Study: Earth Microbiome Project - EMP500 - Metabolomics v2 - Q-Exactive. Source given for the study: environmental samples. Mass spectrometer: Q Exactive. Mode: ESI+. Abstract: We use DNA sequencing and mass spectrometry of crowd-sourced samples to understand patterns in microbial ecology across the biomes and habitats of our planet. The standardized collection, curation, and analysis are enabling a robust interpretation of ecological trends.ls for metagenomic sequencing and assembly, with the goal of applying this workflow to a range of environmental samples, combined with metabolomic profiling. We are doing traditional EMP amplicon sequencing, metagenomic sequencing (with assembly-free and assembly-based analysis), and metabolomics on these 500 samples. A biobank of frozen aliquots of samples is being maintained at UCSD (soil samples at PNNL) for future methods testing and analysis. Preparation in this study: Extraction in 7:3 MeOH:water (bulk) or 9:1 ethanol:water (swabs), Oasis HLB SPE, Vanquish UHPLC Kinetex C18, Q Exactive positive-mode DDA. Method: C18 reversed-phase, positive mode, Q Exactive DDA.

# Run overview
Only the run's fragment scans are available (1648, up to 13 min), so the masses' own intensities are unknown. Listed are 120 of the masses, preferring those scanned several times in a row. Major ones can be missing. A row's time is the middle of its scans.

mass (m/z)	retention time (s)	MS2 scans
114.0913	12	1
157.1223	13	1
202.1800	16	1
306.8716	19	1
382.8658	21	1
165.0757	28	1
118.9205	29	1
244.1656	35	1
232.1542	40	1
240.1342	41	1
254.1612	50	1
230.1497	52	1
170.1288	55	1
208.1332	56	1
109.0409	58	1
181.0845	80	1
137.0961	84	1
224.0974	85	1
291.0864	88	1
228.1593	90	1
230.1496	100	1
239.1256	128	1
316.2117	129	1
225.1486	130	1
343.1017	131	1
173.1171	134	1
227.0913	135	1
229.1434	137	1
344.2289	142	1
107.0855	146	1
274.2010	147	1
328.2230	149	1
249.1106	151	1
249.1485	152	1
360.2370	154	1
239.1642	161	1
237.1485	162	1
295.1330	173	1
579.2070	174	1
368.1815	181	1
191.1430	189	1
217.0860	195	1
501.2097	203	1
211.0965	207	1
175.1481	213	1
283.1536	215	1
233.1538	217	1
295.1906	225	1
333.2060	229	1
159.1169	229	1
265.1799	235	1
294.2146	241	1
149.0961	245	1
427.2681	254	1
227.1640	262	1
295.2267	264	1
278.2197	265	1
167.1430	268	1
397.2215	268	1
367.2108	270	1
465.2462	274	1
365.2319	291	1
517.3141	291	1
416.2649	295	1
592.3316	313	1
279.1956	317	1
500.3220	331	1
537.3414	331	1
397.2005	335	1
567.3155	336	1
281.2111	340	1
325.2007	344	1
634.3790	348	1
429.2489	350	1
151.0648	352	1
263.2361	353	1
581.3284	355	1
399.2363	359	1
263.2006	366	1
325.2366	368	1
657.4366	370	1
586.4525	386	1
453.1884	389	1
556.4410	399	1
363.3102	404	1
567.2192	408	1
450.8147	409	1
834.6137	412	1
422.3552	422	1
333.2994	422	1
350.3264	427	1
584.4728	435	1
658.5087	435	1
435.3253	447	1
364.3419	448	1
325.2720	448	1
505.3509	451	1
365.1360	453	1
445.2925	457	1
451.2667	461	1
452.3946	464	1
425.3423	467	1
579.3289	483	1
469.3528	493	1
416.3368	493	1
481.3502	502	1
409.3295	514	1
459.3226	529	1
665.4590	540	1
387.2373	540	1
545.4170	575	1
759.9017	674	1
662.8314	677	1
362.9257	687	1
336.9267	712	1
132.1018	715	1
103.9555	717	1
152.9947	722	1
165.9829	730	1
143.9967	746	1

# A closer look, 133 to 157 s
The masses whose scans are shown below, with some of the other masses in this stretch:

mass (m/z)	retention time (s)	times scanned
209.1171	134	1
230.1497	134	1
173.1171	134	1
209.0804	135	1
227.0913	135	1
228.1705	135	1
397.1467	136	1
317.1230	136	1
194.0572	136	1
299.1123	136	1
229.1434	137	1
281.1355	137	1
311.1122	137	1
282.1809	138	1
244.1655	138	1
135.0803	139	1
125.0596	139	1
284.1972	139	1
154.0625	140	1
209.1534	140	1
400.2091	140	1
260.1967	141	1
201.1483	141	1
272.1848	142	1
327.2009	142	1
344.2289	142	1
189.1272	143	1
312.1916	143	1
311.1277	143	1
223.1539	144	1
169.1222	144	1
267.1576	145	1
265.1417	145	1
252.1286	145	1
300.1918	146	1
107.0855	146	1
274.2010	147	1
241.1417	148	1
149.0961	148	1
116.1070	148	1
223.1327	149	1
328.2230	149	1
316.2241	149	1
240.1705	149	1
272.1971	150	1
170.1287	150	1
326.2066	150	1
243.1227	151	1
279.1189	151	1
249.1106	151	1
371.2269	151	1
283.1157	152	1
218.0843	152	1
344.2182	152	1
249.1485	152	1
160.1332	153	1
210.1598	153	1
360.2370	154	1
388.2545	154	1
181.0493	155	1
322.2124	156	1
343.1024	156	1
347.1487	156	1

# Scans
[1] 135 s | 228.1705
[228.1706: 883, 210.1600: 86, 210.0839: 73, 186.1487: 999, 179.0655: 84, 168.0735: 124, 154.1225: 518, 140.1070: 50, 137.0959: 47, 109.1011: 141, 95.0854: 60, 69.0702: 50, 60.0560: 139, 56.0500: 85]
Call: The ion is C11H22N3O2+.
Fragment ions:
56.0500: C3H6N+
69.0702: C5H9+
95.0854: C7H11+
109.1011: C8H13+
137.0959: C9H13O+ (C2H9N3O lost)
140.1070: C8H14NO+ (C3H8N2O lost)
154.1225: C9H16NO+ (C2H6N2O lost)
186.1487: C10H20NO2+ (CH2N2 lost)
210.1600: C11H20N3O+ (H2O lost)
228.1706: C11H22N3O2+ precursor

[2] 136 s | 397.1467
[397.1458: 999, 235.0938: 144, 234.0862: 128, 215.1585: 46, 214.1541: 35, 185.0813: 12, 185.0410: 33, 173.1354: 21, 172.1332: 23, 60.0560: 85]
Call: Ion C17H26NaO9+, likely [M+Na]+ of C17H26O9; structure open.
Fragment ions:
185.0410: C6H10NaO5+
185.0813: C9H13O4+
234.0862: C11H15NaO4+•
235.0938: C11H16NaO4+
397.1458: C17H26NaO9+ precursor
Chance of each structure for C17H26O9 [M+Na]+:
Dihydrosyringin, COc1cc(CCCO)cc(OC)c1OC1OC(CO)C(O)C(O)C1O 0.10
other 0.90

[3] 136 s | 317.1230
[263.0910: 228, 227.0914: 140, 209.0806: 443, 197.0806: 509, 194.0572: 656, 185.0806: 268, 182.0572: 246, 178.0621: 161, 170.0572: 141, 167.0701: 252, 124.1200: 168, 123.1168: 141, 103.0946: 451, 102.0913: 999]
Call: Ion C14H21O8+, likely [M+H]+ of C14H20O8; structure open.
Fragment ions:
123.1168: C9H15+
167.0701: C9H11O3+
170.0572: C8H10O4+•
178.0621: C10H10O3+•
182.0572: C9H10O4+•
185.0806: C9H13O4+
194.0572: C10H10O4+•
197.0806: C10H13O4+
209.0806: C11H13O4+
227.0914: C11H15O5+ (C3H6O3 lost)
263.0910: C14H15O5+ (3 H2O lost)

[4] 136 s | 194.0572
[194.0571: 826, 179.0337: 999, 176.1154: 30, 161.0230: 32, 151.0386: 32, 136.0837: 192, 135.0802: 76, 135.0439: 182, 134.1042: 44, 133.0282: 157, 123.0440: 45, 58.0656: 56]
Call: Likely calcium adduct ion: CaC4H14N2O4+.

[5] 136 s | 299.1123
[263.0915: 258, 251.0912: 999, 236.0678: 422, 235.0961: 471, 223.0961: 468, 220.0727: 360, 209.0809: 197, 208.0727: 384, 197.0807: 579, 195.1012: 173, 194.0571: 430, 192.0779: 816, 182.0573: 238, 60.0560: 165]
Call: Elutes with scan 3, and the two masses fit one molecule, C14H20O8, as [M+H]+ there and [M+H-H2O]+ here. The ion is then C14H19O7+.
Fragment ions:
182.0573: C9H10O4+•
192.0779: C11H12O3+•
194.0571: C10H10O4+•
195.1012: C11H15O3+
197.0807: C10H13O4+
208.0727: C11H12O4+•
209.0809: C11H13O4+ (C3H6O3 lost)
220.0727: C12H12O4+•
223.0961: C12H15O4+ (C2H4O3 lost)
235.0961: C13H15O4+ (CH2O2 + H2O lost)
236.0678: C12H12O5+•
251.0912: C13H15O5+ (CH4O2 lost)
263.0915: C14H15O5+ (2 H2O lost)

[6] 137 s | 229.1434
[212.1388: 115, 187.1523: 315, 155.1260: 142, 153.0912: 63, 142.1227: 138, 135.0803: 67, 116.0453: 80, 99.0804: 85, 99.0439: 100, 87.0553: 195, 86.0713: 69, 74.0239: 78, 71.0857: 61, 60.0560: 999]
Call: Ion formula probably C12H21O4+. Another ion of the same compound would help confirm this.
Fragment ions:
71.0857: C5H11+
99.0439: C5H7O2+
99.0804: C6H11O+
135.0803: C9H11O+
153.0912: C9H13O2+ (C3H8O2 lost)

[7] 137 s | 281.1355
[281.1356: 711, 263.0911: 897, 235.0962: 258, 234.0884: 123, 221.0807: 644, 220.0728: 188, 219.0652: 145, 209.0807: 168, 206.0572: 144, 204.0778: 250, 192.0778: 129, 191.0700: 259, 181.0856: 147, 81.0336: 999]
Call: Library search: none. No formula scored well. By mass alone: 81.0336 C5H5O+.

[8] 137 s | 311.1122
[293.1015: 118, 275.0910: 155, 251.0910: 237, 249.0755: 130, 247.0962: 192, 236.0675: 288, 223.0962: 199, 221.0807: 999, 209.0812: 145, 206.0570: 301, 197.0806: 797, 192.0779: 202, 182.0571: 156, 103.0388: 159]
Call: The ion is C15H19O7+.
Fragment ions:
103.0388: C4H7O3+
182.0571: C9H10O4+•
192.0779: C11H12O3+•
197.0806: C10H13O4+
206.0570: C11H10O4+•
209.0812: C11H13O4+
221.0807: C12H13O4+ (C3H6O3 lost)
223.0962: C12H15O4+ (C3H4O3 lost)
236.0675: C12H12O5+•
247.0962: C14H15O4+ (CH2O2 + H2O lost)
249.0755: C13H13O5+ (C2H6O2 lost)
251.0910: C13H15O5+ (C2H4O2 lost)
275.0910: C15H15O5+ (2 H2O lost)
293.1015: C15H17O6+ (H2O lost)

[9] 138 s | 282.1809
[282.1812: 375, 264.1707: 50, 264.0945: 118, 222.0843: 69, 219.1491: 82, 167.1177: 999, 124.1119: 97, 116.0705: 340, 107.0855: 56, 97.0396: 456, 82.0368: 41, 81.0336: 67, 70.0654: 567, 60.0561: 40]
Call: Ion formula probably C14H24N3O3+.
Fragment ions:
70.0654: C4H8N+
81.0336: C5H5O+
97.0396: C4H5N2O+
107.0855: C8H11+
116.0705: C5H10NO2+
124.1119: C8H14N+
167.1177: C9H15N2O+
219.1491: C13H19N2O+ (CH5NO2 lost)
264.1707: C14H22N3O2+ (H2O lost)
282.1812: C14H24N3O3+ precursor

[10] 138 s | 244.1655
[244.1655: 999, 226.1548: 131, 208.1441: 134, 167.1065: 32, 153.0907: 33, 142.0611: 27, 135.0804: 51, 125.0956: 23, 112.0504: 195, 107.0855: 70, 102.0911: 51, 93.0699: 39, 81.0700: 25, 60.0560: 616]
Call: Ion formula probably C11H22N3O3+.
Fragment ions:
81.0700: C6H9+
93.0699: C7H9+
102.0911: C5H12NO+
107.0855: C8H11+
112.0504: C4H6N3O+
135.0804: C9H11O+
142.0611: C5H8N3O2+
153.0907: C9H13O2+ (C2H9N3O lost)
167.1065: C10H15O2+ (CH7N3O lost)
208.1441: C11H18N3O+ (2 H2O lost)
226.1548: C11H20N3O2+ (H2O lost)
244.1655: C11H22N3O3+ precursor

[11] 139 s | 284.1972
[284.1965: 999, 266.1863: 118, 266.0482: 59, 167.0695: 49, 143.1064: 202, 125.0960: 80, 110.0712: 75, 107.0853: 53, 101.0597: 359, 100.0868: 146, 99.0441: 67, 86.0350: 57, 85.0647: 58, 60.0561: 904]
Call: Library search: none. Formula candidates: C14H26N3O3+ 0.79. If right, neutral C14H25N3O3, [M+H]+. Under C14H26N3O3+: fragment formulas: 266.1863 C14H24N3O2+, 167.0695 C9H11O3+, 143.1064 C8H15O2+, 125.0960 C8H13O+, 110.0712 C5H8N3+, 107.0853 C8H11+, 101.0597 C5H9O2+, 100.0868 C4H10N3+, 99.0441 C5H7O2+, 85.0647 C5H9O+. Neutral losses: H2O to 266.1863.

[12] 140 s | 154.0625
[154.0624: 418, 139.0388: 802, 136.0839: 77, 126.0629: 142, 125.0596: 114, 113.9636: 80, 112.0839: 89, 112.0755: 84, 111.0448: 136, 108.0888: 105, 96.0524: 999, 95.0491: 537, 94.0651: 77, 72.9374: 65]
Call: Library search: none. No formula scored well. By mass alone: 139.0388 C7H7O3+, 125.0596 C7H9O2+, 95.0491 C6H7O+.

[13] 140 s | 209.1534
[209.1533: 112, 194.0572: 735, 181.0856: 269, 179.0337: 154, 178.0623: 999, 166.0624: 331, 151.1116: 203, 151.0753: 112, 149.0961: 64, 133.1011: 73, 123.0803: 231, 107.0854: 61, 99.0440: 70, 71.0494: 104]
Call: Ion C13H21O2+, likely [M+H]+ of C13H20O2; structure open. Much of the strong signal is not assigned to this ion.

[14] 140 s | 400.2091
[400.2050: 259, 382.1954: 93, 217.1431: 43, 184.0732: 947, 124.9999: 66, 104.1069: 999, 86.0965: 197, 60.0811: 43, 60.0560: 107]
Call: A weak lead: LPC 8:0;O, C16H34NO8P, [M+H]+.
Fragment ions:
60.0811: C3H10N+
86.0965: C5H12N+
104.1069: C5H14NO+
124.9999: C2H6O4P+
184.0732: C5H15NO4P+
217.1431: C11H21O4+
400.2050: C16H35NO8P+ precursor

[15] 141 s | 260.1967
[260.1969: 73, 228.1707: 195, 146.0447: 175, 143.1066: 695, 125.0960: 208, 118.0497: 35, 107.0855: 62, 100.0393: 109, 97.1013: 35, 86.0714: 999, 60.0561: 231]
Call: Ion formula probably C12H26N3O3+.
Fragment ions:
86.0714: C3H8N3+
100.0393: C4H6NO2+
107.0855: C8H11+
125.0960: C8H13O+
143.1066: C8H15O2+
228.1707: C11H22N3O2+ (CH4O lost)
260.1969: C12H26N3O3+ precursor

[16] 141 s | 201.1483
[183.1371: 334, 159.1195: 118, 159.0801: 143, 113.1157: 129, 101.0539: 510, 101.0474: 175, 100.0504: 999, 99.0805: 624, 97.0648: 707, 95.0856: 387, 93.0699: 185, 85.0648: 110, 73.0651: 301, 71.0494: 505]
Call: The ion is C11H21O3+.
Fragment ions:
71.0494: C4H7O+
73.0651: C4H9O+
85.0648: C5H9O+
93.0699: C7H9+
95.0856: C7H11+
97.0648: C6H9O+
99.0805: C6H11O+
183.1371: C11H19O2+ (H2O lost)

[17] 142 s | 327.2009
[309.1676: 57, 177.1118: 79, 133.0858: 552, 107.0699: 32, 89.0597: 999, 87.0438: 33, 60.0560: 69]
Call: Best structure, with high confidence: heptaethylene glycol, OCCOCCOCCOCCOCCOCCOCCO (C14H30O8, [M+H]+).
Fragment ions:
89.0597: C4H9O2+
133.0858: C6H13O3+
177.1118: C8H17O4+
Chance of each structure for C14H30O8 [M+H]+:
heptaethylene glycol, OCCOCCOCCOCCOCCOCCOCCO 0.96
other 0.04

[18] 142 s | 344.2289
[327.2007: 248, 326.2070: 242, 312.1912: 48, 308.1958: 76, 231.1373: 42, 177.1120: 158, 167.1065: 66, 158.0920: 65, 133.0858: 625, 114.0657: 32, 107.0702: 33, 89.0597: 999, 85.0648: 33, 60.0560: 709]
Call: Comes out with scan 17, and together they fit one molecule, C14H30O8, as [M+H]+ there and [M+NH4]+ here. Likely heptaethylene glycol, OCCOCCOCCOCCOCCOCCOCCO (C14H30O8, [M+NH4]+).
Fragment ions:
89.0597: C4H9O2+
133.0858: C6H13O3+
167.1065: C10H15O2+
177.1120: C8H17O4+
327.2007: C14H31O8+ (NH3 lost)
Chance of each structure for C14H30O8 [M+NH4]+:
heptaethylene glycol, OCCOCCOCCOCCOCCOCCOCCO 0.88
other 0.12

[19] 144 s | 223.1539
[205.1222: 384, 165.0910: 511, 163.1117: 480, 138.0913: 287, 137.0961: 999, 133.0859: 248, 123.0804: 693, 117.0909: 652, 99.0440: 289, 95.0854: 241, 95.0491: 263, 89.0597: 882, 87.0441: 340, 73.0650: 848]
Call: Likely 3,6,9,12-Tetraoxatetradecan-1-ol, CCOCCOCCOCCOCCO (C10H22O5, [M+H]+).
Fragment ions:
73.0650: C4H9O+
87.0441: C4H7O2+
89.0597: C4H9O2+
95.0491: C6H7O+
95.0854: C7H11+
99.0440: C5H7O2+
117.0909: C6H13O2+
123.0804: C8H11O+
133.0859: C6H13O3+ (C4H10O2 lost)
137.0961: C9H13O+
Chance of each structure for C10H22O5 [M+H]+:
3,6,9,12-Tetraoxatetradecan-1-ol, CCOCCOCCOCCOCCO 0.70
other 0.30

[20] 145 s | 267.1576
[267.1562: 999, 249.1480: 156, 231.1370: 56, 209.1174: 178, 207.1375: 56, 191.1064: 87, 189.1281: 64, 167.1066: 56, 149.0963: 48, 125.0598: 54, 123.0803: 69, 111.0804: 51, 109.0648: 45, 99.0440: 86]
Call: Ion formula probably C13H24NaO4+. A better scan would help confirm this.
Fragment ions:
99.0440: C5H7O2+
109.0648: C7H9O+
111.0804: C7H11O+
123.0803: C8H11O+
125.0598: C7H9O2+
149.0963: C10H13O+
167.1066: C10H15O2+
189.1281: C13H17O+
207.1375: C13H19O2+
267.1562: C13H24NaO4+ precursor

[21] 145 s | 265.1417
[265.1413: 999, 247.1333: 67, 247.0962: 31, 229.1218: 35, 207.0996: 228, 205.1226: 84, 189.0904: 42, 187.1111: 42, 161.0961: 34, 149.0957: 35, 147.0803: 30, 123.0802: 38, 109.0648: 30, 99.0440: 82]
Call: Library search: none. No formula scored well. By mass alone: 149.0957 C10H13O+, 123.0802 C8H11O+, 109.0648 C7H9O+, 99.0440 C5H7O2+.

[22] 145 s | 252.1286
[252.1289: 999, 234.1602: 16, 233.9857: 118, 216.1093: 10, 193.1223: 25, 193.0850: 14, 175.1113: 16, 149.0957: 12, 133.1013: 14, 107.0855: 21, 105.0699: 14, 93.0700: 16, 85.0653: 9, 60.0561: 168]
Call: Ion formula probably C12H20NaO4+. What was isolated is the M+1 isotope of that ion.

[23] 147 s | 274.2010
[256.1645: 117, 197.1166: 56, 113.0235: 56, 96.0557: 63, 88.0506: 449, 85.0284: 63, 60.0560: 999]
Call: The ion is C14H28NO4+. A better scan would help confirm this.
Fragment ions:
85.0284: C4H5O2+
113.0235: C5H5O3+
197.1166: C11H17O3+

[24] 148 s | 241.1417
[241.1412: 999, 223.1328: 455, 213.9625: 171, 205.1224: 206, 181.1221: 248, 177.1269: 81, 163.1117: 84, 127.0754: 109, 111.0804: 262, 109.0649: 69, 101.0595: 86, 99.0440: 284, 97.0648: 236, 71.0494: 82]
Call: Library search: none. No formula scored well. By mass alone: 163.1117 C11H15O+, 127.0754 C7H11O2+, 111.0804 C7H11O+, 109.0649 C7H9O+, 101.0595 C5H9O2+, 99.0440 C5H7O2+, 97.0648 C6H9O+, 71.0494 C4H7O+.

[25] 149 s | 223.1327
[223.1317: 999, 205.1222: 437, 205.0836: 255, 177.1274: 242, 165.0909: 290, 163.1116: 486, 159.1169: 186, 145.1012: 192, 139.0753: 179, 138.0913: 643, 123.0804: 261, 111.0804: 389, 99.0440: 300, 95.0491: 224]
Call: The ion is C13H19O3+.
Fragment ions:
95.0491: C6H7O+
99.0440: C5H7O2+
111.0804: C7H11O+
123.0804: C8H11O+
139.0753: C8H11O2+ (C5H8O lost)
145.1012: C11H13+ (C2H6O3 lost)
159.1169: C12H15+ (CH2O2 + H2O lost)
163.1116: C11H15O+ (C2H4O2 lost)
165.0909: C10H13O2+ (C3H6O lost)
177.1274: C12H17O+ (CH2O2 lost)
205.1222: C13H17O2+ (H2O lost)
223.1317: C13H19O3+ precursor
Chance of each structure for C13H18O3 [M+H]+:
CC(=O)C=CC12OC1(C)C(=O)CCC2(C)C 0.14
other 0.86

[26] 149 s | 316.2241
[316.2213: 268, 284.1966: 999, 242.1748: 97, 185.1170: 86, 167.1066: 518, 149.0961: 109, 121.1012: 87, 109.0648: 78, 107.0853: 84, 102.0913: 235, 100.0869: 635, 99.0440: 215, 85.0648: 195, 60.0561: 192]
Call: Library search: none. No formula scored well. By mass alone: 167.1066 C10H15O2+, 149.0961 C10H13O+, 109.0648 C7H9O+, 107.0853 C8H11+, 102.0913 C5H12NO+, 100.0869 C4H10N3+, 99.0440 C5H7O2+, 85.0648 C5H9O+.

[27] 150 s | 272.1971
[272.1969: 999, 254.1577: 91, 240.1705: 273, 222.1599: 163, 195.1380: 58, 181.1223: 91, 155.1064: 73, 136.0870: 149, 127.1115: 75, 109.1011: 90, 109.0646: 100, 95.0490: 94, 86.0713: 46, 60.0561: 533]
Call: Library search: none. Formula candidates: C13H26N3O3+ 0.81. If right, neutral C13H25N3O3, [M+H]+. Under C13H26N3O3+: peaks explained: 240.1705 C12H22N3O2+, 222.1599 C12H20N3O+, 195.1380 C12H19O2+, 181.1223 C11H17O2+, 155.1064 C9H15O2+, 136.0870 C7H10N3+, 127.1115 C8H15O+, 109.1011 C8H13+, 109.0646 C7H9O+, 95.0490 C6H7O+, 86.0713 C3H8N3+. Neutral losses: CH4O to 240.1705.

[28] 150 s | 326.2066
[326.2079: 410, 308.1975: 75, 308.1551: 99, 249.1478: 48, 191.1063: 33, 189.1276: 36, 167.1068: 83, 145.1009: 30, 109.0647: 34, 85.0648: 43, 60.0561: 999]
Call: Ion formula probably C16H28N3O4+.
Fragment ions:
85.0648: C5H9O+
167.1068: C10H15O2+
249.1478: C15H21O3+ (CH7N3O lost)
308.1975: C16H26N3O3+ (H2O lost)
326.2079: C16H28N3O4+ precursor

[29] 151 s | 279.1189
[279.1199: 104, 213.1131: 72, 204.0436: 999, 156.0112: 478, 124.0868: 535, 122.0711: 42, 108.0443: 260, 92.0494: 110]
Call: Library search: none. No formula scored well. By mass alone: 124.0868 C6H10N3+.

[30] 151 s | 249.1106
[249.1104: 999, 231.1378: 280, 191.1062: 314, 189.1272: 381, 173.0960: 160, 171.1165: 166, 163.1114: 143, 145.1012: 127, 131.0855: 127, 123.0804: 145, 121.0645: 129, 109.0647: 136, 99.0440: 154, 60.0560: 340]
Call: Ion formula probably C12H18NaO4+. This spectrum alone may not be enough to confirm it.
Fragment ions:
99.0440: C5H7O2+
109.0647: C7H9O+
121.0645: C8H9O+
123.0804: C8H11O+
131.0855: C10H11+
145.1012: C11H13+
163.1114: C11H15O+ (CH3NaO3 lost)
173.0960: C12H13O+
191.1062: C12H15O2+
249.1104: C12H18NaO4+ precursor

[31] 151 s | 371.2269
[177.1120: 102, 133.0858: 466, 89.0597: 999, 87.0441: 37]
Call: Best structure, with high confidence: Octaethylene glycol, OCCOCCOCCOCCOCCOCCOCCOCCO (C16H34O9, [M+H]+).
Fragment ions:
89.0597: C4H9O2+
133.0858: C6H13O3+
177.1120: C8H17O4+
Chance of each structure for C16H34O9 [M+H]+:
Octaethylene glycol, OCCOCCOCCOCCOCCOCCOCCOCCO 0.92
other 0.08

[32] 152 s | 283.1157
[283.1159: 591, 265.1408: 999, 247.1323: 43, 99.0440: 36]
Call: The ion is C12H20NaO6+. A better scan would help confirm this.

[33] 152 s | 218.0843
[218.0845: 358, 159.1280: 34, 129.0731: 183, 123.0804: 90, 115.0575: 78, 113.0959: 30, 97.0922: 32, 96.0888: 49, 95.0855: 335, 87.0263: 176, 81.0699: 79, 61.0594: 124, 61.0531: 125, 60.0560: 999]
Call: Ion formula probably C9H16NO3S+. This spectrum alone may not be enough to confirm it.
Fragment ions:
81.0699: C6H9+
87.0263: C4H7S+
95.0855: C7H11+
115.0575: C6H11S+
123.0804: C8H11O+ (CH5NO2S lost)
129.0731: C7H13S+ (C2H3NO3 lost)
218.0845: C9H16NO3S+ precursor

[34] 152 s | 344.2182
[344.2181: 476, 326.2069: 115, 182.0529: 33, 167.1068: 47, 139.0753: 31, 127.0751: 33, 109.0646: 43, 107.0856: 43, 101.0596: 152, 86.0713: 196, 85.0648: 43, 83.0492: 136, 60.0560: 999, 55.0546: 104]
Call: Ion formula probably C16H30N3O5+. This spectrum alone may not be enough to confirm it.
Fragment ions:
55.0546: C4H7+
83.0492: C5H7O+
85.0648: C5H9O+
86.0713: C3H8N3+
101.0596: C5H9O2+
107.0856: C8H11+
109.0646: C7H9O+
167.1068: C10H15O2+
326.2069: C16H28N3O4+ (H2O lost)
344.2181: C16H30N3O5+ precursor

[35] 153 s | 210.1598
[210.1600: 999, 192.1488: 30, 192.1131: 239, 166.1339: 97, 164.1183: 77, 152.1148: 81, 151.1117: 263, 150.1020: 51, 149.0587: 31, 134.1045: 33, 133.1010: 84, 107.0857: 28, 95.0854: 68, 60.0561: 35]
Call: Ion C11H20N3O+, likely [M+H]+ of C11H19N3O; structure open.
Fragment ions:
95.0854: C7H11+
107.0857: C8H11+
133.1010: C10H13+ (CH7N3O lost)
150.1020: C8H12N3+ (C3H8O lost)
151.1117: C10H15O+ (CH5N3 lost)
164.1183: C9H14N3+ (C2H6O lost)
166.1339: C9H16N3+ (C2H4O lost)
192.1488: C11H18N3+ (H2O lost)
210.1600: C11H20N3O+ precursor

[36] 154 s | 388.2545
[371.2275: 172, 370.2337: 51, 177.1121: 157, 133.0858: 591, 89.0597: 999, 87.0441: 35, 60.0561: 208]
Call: Appears at about the same time as scan 31, and the two masses fit one molecule, C16H34O9, as [M+H]+ there and [M+NH4]+ here. Likely Octaethylene glycol, OCCOCCOCCOCCOCCOCCOCCOCCO (C16H34O9, [M+NH4]+).
Fragment ions:
89.0597: C4H9O2+
133.0858: C6H13O3+
177.1121: C8H17O4+
371.2275: C16H35O9+ (NH3 lost)
Chance of each structure for C16H34O9 [M+NH4]+:
Octaethylene glycol, OCCOCCOCCOCCOCCOCCOCCOCCO 0.89
other 0.11

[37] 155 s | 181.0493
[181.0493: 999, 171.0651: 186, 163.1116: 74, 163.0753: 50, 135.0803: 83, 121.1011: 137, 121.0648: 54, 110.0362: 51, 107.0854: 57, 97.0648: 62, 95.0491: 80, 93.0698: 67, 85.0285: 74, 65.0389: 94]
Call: Tentatively Syringic acid, COc1cc(C(=O)O)cc(OC)c1O (C9H10O5, [M+H-H2O]+).
Fragment ions:
65.0389: C5H5+
85.0285: C4H5O2+ (C5H4O2 lost)
93.0698: C7H9+ (C2O4 lost)
95.0491: C6H7O+ (C3H2O3 lost)
97.0648: C6H9O+ (C3O3 lost)
110.0362: C6H6O2+•
181.0493: C9H9O4+ precursor
Chance of each structure for C9H10O5 [M+H-H2O]+:
Syringic acid, COc1cc(C(=O)O)cc(OC)c1O 0.56
3-Hydroxy-4,5-dimethoxybenzoic acid, COc1cc(C(=O)O)cc(O)c1OC 0.05
other 0.39

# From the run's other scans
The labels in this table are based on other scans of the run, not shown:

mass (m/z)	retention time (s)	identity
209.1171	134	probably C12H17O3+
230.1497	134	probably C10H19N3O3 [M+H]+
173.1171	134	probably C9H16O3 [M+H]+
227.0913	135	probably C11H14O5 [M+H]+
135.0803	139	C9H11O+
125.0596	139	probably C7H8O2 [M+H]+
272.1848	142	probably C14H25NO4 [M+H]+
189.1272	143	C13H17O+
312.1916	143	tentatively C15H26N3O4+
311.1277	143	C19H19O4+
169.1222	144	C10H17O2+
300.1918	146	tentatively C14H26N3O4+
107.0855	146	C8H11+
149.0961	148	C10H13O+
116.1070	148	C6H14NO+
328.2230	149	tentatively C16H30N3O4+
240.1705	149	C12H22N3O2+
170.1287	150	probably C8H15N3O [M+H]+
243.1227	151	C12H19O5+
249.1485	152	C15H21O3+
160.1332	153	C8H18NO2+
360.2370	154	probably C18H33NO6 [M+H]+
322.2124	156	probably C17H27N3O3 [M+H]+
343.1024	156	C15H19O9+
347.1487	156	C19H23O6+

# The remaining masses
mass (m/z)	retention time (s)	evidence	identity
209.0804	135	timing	probably [M+H-H2O]+ of the molecule that gives 227.0913 (C11H14O5)
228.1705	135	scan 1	C11H22N3O2+
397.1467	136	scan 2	probably C17H26O9 [M+Na]+
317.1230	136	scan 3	probably C14H20O8 [M+H]+
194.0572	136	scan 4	probably a calcium adduct ion
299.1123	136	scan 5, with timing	probably [M+H-H2O]+ of the molecule that gives 317.1230 (C14H20O8)
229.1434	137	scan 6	tentatively C12H21O4+
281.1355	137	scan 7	unknown
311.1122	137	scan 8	C15H19O7+
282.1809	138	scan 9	tentatively C14H24N3O3+
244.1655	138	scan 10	tentatively C11H22N3O3+
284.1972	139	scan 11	unknown
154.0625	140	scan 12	unknown
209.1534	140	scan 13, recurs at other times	probably C13H20O2 [M+H]+ (the spectrum may be mixed) (perhaps background, or a peak's tail)
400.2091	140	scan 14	tentatively LPC 8:0;O, C16H34NO8P [M+H]+
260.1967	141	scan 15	tentatively C12H26N3O3+
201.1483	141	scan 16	C11H21O3+
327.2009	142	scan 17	heptaethylene glycol, C14H30O8 [M+H]+, usually a lab contaminant
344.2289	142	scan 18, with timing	probably [M+NH4]+ of the molecule that gives 327.2009 (heptaethylene glycol), usually a lab contaminant
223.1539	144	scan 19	likely 3,6,9,12-Tetraoxatetradecan-1-ol, C10H22O5 [M+H]+, usually a lab contaminant
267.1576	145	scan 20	tentatively C13H24NaO4+
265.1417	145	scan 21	unknown
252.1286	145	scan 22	perhaps an isotope peak of C12H20NaO4+
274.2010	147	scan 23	probably C14H28NO4+
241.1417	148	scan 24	unknown
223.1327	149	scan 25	C13H19O3+
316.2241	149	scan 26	unknown
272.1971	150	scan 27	unknown
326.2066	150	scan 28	tentatively C16H28N3O4+
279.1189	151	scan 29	unknown
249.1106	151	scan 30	tentatively C12H18NaO4+
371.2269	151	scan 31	Octaethylene glycol, C16H34O9 [M+H]+, usually a lab contaminant
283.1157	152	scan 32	probably C12H20NaO6+
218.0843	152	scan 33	tentatively C9H16NO3S+
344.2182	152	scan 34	tentatively C16H30N3O5+
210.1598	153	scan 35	probably C11H19N3O [M+H]+
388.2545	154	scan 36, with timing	probably [M+NH4]+ of the molecule that gives 371.2269 (Octaethylene glycol), usually a lab contaminant
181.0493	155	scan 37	tentatively Syringic acid, C9H10O5 [M+H-H2O]+

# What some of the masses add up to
- At 135 s, 2 masses probably come from one molecule, C11H14O5: 227.0913 [M+H]+ and 209.0804 [M+H-H2O]+.
- At 136 s, 2 masses probably come from one molecule, C14H20O8: 317.1230 [M+H]+ and 299.1123 [M+H-H2O]+.
- At 142 s, 2 masses probably come from one molecule, heptaethylene glycol (C14H30O8), usually a lab contaminant: 327.2009 [M+H]+ and 344.2289 [M+NH4]+.
- At 151 s, 2 masses probably come from one molecule, Octaethylene glycol (C16H34O9), usually a lab contaminant: 371.2269 [M+H]+ and 388.2545 [M+NH4]+.